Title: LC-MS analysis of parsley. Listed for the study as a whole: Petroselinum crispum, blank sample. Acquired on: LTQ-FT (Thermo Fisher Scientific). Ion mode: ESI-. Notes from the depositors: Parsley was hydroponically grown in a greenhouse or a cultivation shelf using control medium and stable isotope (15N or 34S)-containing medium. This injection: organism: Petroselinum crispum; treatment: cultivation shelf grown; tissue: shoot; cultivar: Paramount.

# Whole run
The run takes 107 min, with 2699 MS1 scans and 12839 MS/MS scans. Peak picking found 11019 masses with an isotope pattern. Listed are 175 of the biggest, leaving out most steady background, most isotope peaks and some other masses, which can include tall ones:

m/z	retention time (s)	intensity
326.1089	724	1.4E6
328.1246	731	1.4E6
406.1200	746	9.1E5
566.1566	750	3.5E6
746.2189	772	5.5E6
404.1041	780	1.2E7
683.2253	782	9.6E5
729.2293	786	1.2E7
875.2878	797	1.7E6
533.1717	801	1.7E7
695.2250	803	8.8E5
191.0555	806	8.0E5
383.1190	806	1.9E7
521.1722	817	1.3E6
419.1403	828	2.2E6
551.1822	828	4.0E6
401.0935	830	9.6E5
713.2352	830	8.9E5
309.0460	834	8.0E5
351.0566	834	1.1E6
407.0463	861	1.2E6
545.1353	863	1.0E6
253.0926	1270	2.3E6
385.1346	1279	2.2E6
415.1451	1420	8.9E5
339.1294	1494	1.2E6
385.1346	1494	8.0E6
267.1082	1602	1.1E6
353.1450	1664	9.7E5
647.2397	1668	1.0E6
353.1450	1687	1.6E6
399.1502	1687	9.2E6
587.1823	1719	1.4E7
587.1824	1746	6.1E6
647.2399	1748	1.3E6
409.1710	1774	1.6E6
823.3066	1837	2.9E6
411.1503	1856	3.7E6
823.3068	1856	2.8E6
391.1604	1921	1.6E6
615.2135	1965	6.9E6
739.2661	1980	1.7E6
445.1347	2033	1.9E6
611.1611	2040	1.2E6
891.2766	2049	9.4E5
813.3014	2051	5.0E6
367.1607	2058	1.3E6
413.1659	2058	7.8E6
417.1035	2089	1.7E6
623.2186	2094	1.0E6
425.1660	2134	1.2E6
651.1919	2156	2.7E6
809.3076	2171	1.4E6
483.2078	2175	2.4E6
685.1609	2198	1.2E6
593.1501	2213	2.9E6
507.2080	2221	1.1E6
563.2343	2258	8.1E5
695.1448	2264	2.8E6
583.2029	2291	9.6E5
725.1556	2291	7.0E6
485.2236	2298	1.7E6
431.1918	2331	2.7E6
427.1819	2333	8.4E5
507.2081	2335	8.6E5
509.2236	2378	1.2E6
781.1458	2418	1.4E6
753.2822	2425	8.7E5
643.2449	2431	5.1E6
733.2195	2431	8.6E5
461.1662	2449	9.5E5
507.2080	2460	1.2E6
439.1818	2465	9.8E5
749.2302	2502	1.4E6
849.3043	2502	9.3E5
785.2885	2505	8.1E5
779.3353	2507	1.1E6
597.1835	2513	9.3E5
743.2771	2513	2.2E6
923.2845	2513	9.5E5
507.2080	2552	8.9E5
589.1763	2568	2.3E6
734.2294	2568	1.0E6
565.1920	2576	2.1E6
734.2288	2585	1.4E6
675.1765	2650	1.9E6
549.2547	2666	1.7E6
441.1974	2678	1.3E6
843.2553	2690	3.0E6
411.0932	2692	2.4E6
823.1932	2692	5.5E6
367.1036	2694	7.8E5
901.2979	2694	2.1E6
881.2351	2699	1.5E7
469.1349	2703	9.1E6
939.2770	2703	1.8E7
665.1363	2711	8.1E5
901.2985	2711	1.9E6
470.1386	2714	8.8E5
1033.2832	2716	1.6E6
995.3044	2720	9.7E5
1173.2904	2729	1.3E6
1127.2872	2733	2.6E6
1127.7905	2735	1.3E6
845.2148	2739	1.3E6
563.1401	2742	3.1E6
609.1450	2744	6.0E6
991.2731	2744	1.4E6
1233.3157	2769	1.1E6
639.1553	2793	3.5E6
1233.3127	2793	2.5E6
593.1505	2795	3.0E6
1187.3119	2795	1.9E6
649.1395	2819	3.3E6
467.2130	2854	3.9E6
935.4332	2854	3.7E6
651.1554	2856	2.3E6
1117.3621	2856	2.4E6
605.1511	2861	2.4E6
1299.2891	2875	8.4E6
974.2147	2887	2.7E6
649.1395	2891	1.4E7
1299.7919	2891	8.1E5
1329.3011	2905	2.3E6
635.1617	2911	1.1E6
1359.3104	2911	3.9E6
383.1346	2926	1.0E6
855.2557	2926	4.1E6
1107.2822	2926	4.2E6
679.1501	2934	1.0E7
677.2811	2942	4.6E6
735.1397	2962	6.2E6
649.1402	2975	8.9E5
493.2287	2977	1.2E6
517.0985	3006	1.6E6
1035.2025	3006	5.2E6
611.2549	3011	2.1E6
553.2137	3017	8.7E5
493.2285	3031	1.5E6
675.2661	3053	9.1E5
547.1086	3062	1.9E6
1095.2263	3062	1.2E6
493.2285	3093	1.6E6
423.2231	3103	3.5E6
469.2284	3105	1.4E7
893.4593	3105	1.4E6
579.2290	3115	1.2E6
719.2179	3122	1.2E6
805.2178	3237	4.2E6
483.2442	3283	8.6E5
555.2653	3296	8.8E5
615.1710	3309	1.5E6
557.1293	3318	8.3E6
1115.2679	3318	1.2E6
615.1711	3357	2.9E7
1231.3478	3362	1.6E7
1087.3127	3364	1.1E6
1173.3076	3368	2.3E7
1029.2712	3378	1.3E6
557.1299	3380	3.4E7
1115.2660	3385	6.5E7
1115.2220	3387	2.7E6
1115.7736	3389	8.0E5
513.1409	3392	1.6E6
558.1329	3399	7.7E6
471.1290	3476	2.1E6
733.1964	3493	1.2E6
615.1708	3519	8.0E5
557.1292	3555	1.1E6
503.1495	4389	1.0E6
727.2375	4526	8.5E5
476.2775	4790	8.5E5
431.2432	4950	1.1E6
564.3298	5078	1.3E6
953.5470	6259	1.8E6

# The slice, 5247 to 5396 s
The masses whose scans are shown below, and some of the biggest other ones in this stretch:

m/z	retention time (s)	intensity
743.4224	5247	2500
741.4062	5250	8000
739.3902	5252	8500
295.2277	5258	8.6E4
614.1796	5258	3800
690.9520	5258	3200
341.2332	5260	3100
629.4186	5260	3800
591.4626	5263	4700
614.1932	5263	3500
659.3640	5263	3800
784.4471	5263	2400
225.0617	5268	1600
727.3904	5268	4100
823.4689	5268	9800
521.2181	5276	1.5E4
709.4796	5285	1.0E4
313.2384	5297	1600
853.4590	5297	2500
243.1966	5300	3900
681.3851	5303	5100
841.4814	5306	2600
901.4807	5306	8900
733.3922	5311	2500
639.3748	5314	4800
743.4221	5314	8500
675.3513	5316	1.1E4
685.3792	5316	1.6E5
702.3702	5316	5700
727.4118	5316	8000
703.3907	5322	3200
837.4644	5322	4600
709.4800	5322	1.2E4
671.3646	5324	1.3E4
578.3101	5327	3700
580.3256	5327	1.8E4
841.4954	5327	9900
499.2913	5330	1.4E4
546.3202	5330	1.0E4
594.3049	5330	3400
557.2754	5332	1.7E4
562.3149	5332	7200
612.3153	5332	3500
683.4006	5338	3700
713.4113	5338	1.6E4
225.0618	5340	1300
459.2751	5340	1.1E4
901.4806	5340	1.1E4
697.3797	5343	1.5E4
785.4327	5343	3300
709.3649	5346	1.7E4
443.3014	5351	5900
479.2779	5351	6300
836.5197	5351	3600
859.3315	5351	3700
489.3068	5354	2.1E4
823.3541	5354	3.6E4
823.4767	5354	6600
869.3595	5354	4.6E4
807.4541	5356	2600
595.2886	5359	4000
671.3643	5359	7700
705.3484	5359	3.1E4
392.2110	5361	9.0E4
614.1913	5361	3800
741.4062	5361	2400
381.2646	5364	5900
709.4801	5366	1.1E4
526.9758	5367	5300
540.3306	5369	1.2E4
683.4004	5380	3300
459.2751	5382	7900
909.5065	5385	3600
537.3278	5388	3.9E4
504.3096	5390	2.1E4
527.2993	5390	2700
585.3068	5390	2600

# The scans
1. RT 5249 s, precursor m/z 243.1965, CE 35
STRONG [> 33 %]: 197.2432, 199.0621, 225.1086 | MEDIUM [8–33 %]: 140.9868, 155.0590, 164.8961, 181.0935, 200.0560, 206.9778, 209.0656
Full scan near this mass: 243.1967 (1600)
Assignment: Tentative composition C14H27O3-. Much of the strong signal is not assigned to this ion.

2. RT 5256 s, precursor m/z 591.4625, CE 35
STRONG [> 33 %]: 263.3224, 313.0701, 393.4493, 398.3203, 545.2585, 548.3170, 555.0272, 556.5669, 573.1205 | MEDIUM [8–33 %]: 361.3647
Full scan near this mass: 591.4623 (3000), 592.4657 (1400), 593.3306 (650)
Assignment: Tentative composition C36H63O6-. This ion alone may not settle the call. Much of the strong signal is not assigned to this ion.

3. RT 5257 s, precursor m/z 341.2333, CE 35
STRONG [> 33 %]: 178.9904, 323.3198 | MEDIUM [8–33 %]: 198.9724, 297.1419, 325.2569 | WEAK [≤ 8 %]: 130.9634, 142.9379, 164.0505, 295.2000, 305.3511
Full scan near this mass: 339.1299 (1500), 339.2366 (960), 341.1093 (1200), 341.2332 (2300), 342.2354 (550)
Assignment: Tentative composition C19H33O5-. This ion alone may not settle the call. Much of the strong signal is not assigned to this ion.

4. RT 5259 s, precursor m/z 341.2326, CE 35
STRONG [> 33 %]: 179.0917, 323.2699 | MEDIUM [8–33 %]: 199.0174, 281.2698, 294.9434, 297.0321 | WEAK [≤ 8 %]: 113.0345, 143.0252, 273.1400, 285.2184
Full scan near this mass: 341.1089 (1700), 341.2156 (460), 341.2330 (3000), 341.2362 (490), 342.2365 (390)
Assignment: Tentative composition C19H33O5-. Much of the strong signal is not assigned to this ion.

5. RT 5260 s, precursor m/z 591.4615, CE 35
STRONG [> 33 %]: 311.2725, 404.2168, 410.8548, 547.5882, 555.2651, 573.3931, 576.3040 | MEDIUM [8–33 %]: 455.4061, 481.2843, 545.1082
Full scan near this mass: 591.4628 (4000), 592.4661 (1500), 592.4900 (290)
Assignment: Tentative composition C36H63O6-. This ion alone may not settle the call. Much of the strong signal is not assigned to this ion.

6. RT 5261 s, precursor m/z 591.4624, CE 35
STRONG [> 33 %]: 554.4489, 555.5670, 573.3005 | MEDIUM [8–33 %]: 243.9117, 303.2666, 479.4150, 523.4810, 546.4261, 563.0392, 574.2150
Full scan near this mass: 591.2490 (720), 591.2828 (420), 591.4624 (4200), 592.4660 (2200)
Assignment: Tentative composition C36H63O6-. Much of the strong signal is not assigned to this ion.

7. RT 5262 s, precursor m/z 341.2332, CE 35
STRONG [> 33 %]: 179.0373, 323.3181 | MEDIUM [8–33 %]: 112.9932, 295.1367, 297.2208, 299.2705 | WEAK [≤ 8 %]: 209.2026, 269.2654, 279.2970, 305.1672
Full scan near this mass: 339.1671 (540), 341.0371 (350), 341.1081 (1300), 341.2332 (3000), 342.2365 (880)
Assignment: Tentative composition C19H33O5-. Much of the strong signal is not assigned to this ion.

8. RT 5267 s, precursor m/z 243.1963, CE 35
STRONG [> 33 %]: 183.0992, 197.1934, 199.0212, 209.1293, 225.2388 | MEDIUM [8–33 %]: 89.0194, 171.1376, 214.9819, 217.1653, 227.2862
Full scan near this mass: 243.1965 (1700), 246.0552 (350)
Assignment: Tentative composition C14H27O3-. Much of the strong signal is not assigned to this ion.

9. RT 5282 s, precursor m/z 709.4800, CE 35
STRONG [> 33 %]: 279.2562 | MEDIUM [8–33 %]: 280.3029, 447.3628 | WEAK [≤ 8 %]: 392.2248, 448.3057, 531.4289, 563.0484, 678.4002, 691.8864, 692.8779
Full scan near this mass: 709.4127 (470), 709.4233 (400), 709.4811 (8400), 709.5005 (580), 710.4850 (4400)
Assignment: Formula candidates: C42H65N2O7-, score 0.22.

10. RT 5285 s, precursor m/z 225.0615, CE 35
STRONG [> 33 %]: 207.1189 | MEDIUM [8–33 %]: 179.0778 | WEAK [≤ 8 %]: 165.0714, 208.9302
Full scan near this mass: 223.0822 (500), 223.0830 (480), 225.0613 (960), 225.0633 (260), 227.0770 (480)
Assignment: Tentative composition C7H13O8-. This scan alone may not settle the call. Much of the strong signal is not assigned to this ion.

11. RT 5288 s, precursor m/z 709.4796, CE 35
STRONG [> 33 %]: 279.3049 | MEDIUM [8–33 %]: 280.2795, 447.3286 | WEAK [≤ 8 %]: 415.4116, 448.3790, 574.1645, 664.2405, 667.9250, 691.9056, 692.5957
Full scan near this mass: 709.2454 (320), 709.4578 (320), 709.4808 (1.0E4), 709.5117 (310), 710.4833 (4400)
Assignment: Formula candidates: C42H65N2O7-, score 0.30.

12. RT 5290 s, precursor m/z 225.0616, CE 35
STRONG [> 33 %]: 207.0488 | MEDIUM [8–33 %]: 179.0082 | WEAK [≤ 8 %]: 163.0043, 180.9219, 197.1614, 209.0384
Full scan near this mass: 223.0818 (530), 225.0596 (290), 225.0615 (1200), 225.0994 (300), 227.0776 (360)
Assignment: Tentative composition C7H13O8-.

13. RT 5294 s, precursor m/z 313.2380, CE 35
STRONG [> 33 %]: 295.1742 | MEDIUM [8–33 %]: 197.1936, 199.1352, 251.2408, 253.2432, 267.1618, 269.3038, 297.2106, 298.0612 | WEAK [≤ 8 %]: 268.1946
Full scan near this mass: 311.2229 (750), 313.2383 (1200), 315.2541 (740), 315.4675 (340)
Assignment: Tentative composition C18H33O4-. This scan alone may not settle the call. Much of the strong signal is not assigned to this ion.

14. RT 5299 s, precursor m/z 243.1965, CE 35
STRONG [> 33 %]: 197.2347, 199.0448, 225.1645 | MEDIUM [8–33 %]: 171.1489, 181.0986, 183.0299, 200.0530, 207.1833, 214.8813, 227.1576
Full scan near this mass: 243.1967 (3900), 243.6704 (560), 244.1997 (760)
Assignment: Tentative composition C14H27O3-. Much of the strong signal is not assigned to this ion.

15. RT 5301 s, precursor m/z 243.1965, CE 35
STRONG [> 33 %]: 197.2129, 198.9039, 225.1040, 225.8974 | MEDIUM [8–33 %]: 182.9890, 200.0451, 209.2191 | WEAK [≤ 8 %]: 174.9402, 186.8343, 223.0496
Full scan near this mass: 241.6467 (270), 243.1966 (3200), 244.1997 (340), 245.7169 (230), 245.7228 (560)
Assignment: Tentative composition C14H27O3-. Much of the strong signal is not assigned to this ion.

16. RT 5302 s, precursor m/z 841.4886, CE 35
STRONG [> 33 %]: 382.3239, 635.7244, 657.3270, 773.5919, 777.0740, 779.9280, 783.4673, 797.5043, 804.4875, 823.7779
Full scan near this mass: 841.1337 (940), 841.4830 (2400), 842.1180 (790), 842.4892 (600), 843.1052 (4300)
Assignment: Tentative composition C44H71O15-. What was isolated is the M+2 isotope of that ion.

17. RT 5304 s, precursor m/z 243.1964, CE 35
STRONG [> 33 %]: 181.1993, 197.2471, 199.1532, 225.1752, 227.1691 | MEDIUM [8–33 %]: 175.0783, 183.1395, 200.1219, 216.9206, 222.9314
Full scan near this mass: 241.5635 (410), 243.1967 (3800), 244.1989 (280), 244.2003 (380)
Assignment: Tentative composition C14H27O3-. Much of the strong signal is not assigned to this ion.

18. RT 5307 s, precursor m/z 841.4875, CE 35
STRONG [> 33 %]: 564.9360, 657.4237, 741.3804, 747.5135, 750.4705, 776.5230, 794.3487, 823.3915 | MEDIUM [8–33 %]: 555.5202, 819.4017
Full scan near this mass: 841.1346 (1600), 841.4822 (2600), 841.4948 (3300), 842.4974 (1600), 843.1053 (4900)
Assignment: Tentative composition C44H71O15-. What was isolated is the M+2 isotope of that ion. The spectrum may be mixed.

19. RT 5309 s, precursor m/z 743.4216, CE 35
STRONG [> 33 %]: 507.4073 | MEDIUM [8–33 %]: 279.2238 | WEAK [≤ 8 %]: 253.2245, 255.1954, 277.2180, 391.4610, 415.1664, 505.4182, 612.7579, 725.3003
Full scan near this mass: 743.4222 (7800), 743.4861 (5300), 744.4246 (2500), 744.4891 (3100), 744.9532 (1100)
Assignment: Formula candidates: C32H64N4O13P-, score 0.32.

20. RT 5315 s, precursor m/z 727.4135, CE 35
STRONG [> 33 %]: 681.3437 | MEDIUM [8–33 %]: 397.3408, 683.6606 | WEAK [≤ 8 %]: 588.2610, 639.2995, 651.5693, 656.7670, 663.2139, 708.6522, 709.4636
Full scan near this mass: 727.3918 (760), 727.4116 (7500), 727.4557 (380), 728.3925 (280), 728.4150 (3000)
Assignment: Formula candidates: C45H57F2N2O2S-, score 0.09.

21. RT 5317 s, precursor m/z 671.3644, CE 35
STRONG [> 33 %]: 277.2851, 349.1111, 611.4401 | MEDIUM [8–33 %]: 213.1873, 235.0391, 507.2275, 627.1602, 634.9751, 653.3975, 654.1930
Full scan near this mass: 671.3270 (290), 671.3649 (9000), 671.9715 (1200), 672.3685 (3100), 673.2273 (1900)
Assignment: Tentative composition C34H55O13-. Much of the strong signal is not assigned to this ion.

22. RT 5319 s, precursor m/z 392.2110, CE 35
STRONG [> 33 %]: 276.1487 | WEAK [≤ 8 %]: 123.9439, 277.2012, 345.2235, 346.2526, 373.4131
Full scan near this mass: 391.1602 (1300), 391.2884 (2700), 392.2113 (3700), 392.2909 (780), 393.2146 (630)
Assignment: Formula candidates: C20H31N3O3P-, score 0.22.

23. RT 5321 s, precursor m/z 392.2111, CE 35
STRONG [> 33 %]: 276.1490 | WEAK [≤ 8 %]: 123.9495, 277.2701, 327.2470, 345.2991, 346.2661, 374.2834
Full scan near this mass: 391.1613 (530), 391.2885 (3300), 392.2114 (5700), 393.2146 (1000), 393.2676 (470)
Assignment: Formula candidates: C21H31ClN3O2-, score 0.23; C20H31N3O3P-, score 0.12.

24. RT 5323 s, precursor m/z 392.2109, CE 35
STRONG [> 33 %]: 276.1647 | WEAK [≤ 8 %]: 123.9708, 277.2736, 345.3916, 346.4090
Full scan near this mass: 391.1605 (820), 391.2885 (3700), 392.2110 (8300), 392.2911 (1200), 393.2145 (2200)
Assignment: Formula candidates: C18H34NO6S-, score 0.19.

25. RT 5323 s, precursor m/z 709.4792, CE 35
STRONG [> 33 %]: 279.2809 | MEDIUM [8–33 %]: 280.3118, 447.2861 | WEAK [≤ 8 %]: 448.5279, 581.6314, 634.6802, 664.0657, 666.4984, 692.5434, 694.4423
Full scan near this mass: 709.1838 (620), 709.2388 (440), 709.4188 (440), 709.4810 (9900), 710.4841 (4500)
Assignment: Formula candidates: C42H65N2O7-, score 0.29.

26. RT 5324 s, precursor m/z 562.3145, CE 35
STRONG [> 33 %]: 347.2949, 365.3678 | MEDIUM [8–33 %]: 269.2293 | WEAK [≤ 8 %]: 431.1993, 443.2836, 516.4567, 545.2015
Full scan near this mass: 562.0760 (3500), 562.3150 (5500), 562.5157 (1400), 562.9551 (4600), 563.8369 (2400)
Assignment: Tentative composition C27H49NO9P-. The spectrum may be mixed.
Peak assignments: 347.2949 = C23H39O2-

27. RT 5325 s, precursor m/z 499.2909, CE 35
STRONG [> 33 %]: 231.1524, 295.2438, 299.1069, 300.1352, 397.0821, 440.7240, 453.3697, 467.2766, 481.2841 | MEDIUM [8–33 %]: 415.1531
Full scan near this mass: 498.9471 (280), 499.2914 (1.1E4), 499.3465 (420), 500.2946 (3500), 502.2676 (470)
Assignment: Tentative composition C26H43O9-. Much of the strong signal is not assigned to this ion.

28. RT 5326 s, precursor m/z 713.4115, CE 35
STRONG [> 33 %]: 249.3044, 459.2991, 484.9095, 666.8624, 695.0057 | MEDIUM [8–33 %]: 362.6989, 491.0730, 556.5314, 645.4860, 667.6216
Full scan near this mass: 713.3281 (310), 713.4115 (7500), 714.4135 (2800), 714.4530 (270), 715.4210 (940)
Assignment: Tentative composition C37H61O13-. Much of the strong signal is not assigned to this ion.

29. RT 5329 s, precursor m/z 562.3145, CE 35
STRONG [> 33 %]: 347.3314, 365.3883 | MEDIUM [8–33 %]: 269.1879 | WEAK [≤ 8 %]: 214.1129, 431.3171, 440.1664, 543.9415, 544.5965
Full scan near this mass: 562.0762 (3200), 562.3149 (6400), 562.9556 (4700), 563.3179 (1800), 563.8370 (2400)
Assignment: Tentative composition C27H49NO9P-. The spectrum may be mixed.
Peak assignments: 269.1879 = C12H30O4P- | 347.3314 = C24H43O-

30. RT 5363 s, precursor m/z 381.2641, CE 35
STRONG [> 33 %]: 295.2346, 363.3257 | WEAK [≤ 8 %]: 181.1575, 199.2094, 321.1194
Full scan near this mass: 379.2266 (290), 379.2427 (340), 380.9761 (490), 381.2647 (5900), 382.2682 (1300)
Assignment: Ion formula C22H37O5-; adduct and structure open. Much of the strong signal is not assigned to this ion.

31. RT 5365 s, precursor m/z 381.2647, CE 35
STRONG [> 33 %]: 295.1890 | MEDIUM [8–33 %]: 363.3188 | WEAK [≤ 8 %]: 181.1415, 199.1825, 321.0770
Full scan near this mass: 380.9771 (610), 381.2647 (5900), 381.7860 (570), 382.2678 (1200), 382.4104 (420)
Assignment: Tentative composition C22H37O5-.

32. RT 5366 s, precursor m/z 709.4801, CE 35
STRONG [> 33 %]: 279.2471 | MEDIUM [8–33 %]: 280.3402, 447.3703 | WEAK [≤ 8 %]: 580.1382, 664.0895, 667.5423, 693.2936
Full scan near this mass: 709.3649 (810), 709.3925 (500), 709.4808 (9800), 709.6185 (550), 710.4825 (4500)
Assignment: Formula candidates: C40H70O8P-, score 0.79. If right, neutral C40H71O8P, [M-H]-.

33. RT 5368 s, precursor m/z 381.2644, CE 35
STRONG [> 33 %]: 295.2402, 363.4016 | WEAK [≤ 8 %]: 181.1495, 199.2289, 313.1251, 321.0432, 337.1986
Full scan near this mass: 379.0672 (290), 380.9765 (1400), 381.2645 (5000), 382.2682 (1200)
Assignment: Tentative composition C22H37O5-.

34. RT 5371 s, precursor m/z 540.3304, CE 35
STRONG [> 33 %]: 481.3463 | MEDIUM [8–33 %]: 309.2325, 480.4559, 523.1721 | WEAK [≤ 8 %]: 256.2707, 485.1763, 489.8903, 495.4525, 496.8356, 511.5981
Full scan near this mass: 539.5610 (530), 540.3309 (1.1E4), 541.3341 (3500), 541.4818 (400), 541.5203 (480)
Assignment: Ion formula C25H51NO9P-; adduct and structure open. This scan alone may not settle the call. Much of the strong signal is not assigned to this ion.

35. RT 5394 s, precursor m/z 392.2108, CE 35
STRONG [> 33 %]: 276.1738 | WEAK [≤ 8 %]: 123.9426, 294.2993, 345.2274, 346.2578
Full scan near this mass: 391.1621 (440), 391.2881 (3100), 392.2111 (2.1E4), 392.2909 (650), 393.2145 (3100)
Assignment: Formula candidates: C20H31N3O3P-, score 0.30.

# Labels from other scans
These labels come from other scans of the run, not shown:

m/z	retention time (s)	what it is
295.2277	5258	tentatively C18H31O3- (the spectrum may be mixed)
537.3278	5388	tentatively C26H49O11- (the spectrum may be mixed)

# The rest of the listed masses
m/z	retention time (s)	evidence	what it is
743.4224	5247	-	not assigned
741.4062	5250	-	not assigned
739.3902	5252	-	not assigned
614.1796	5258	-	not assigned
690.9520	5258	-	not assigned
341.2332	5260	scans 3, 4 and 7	tentatively C19H33O5- (the spectrum may be mixed)
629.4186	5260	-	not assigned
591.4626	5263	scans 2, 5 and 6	tentatively C36H63O6- (the spectrum may be mixed)
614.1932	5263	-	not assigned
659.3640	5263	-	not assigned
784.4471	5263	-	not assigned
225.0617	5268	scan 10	tentatively C7H13O8- (the spectrum may be mixed)
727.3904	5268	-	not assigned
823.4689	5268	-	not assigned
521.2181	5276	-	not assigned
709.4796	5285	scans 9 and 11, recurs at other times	not assigned (perhaps background, or a peak's tail)
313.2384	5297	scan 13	tentatively C18H33O4- (the spectrum may be mixed)
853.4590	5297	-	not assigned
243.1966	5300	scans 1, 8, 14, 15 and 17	tentatively C14H27O3- (the spectrum may be mixed)
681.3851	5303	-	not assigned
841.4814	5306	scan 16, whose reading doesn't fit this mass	not assigned
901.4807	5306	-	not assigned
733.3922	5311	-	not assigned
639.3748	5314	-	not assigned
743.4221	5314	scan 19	not assigned
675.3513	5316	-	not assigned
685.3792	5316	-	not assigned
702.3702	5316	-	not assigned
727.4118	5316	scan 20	not assigned
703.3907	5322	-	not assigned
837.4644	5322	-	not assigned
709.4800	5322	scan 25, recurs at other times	not assigned (perhaps background, or a peak's tail)
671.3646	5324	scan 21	tentatively C34H55O13- (the spectrum may be mixed)
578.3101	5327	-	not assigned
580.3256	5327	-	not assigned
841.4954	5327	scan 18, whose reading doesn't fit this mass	not assigned
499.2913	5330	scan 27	tentatively C26H43O9- (the spectrum may be mixed)
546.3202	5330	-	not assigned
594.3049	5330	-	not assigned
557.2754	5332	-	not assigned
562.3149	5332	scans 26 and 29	tentatively C27H49NO9P- (the spectrum may be mixed)
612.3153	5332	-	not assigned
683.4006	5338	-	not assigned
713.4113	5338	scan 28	tentatively C37H61O13- (the spectrum may be mixed)
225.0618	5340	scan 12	tentatively C7H13O8-
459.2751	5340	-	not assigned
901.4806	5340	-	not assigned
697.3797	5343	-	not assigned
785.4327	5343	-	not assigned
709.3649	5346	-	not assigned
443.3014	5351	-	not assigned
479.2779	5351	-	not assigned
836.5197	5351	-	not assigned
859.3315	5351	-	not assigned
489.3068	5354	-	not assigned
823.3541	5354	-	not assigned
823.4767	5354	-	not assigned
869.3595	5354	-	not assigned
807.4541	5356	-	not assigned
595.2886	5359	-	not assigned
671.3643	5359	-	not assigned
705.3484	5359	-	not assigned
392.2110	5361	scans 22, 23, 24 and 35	not assigned
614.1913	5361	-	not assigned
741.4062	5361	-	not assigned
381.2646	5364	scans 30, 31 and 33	probably C22H37O5- (the spectrum may be mixed)
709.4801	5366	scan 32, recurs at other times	not assigned (perhaps background, or a peak's tail)
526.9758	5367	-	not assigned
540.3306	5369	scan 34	probably C25H51NO9P- (the spectrum may be mixed)
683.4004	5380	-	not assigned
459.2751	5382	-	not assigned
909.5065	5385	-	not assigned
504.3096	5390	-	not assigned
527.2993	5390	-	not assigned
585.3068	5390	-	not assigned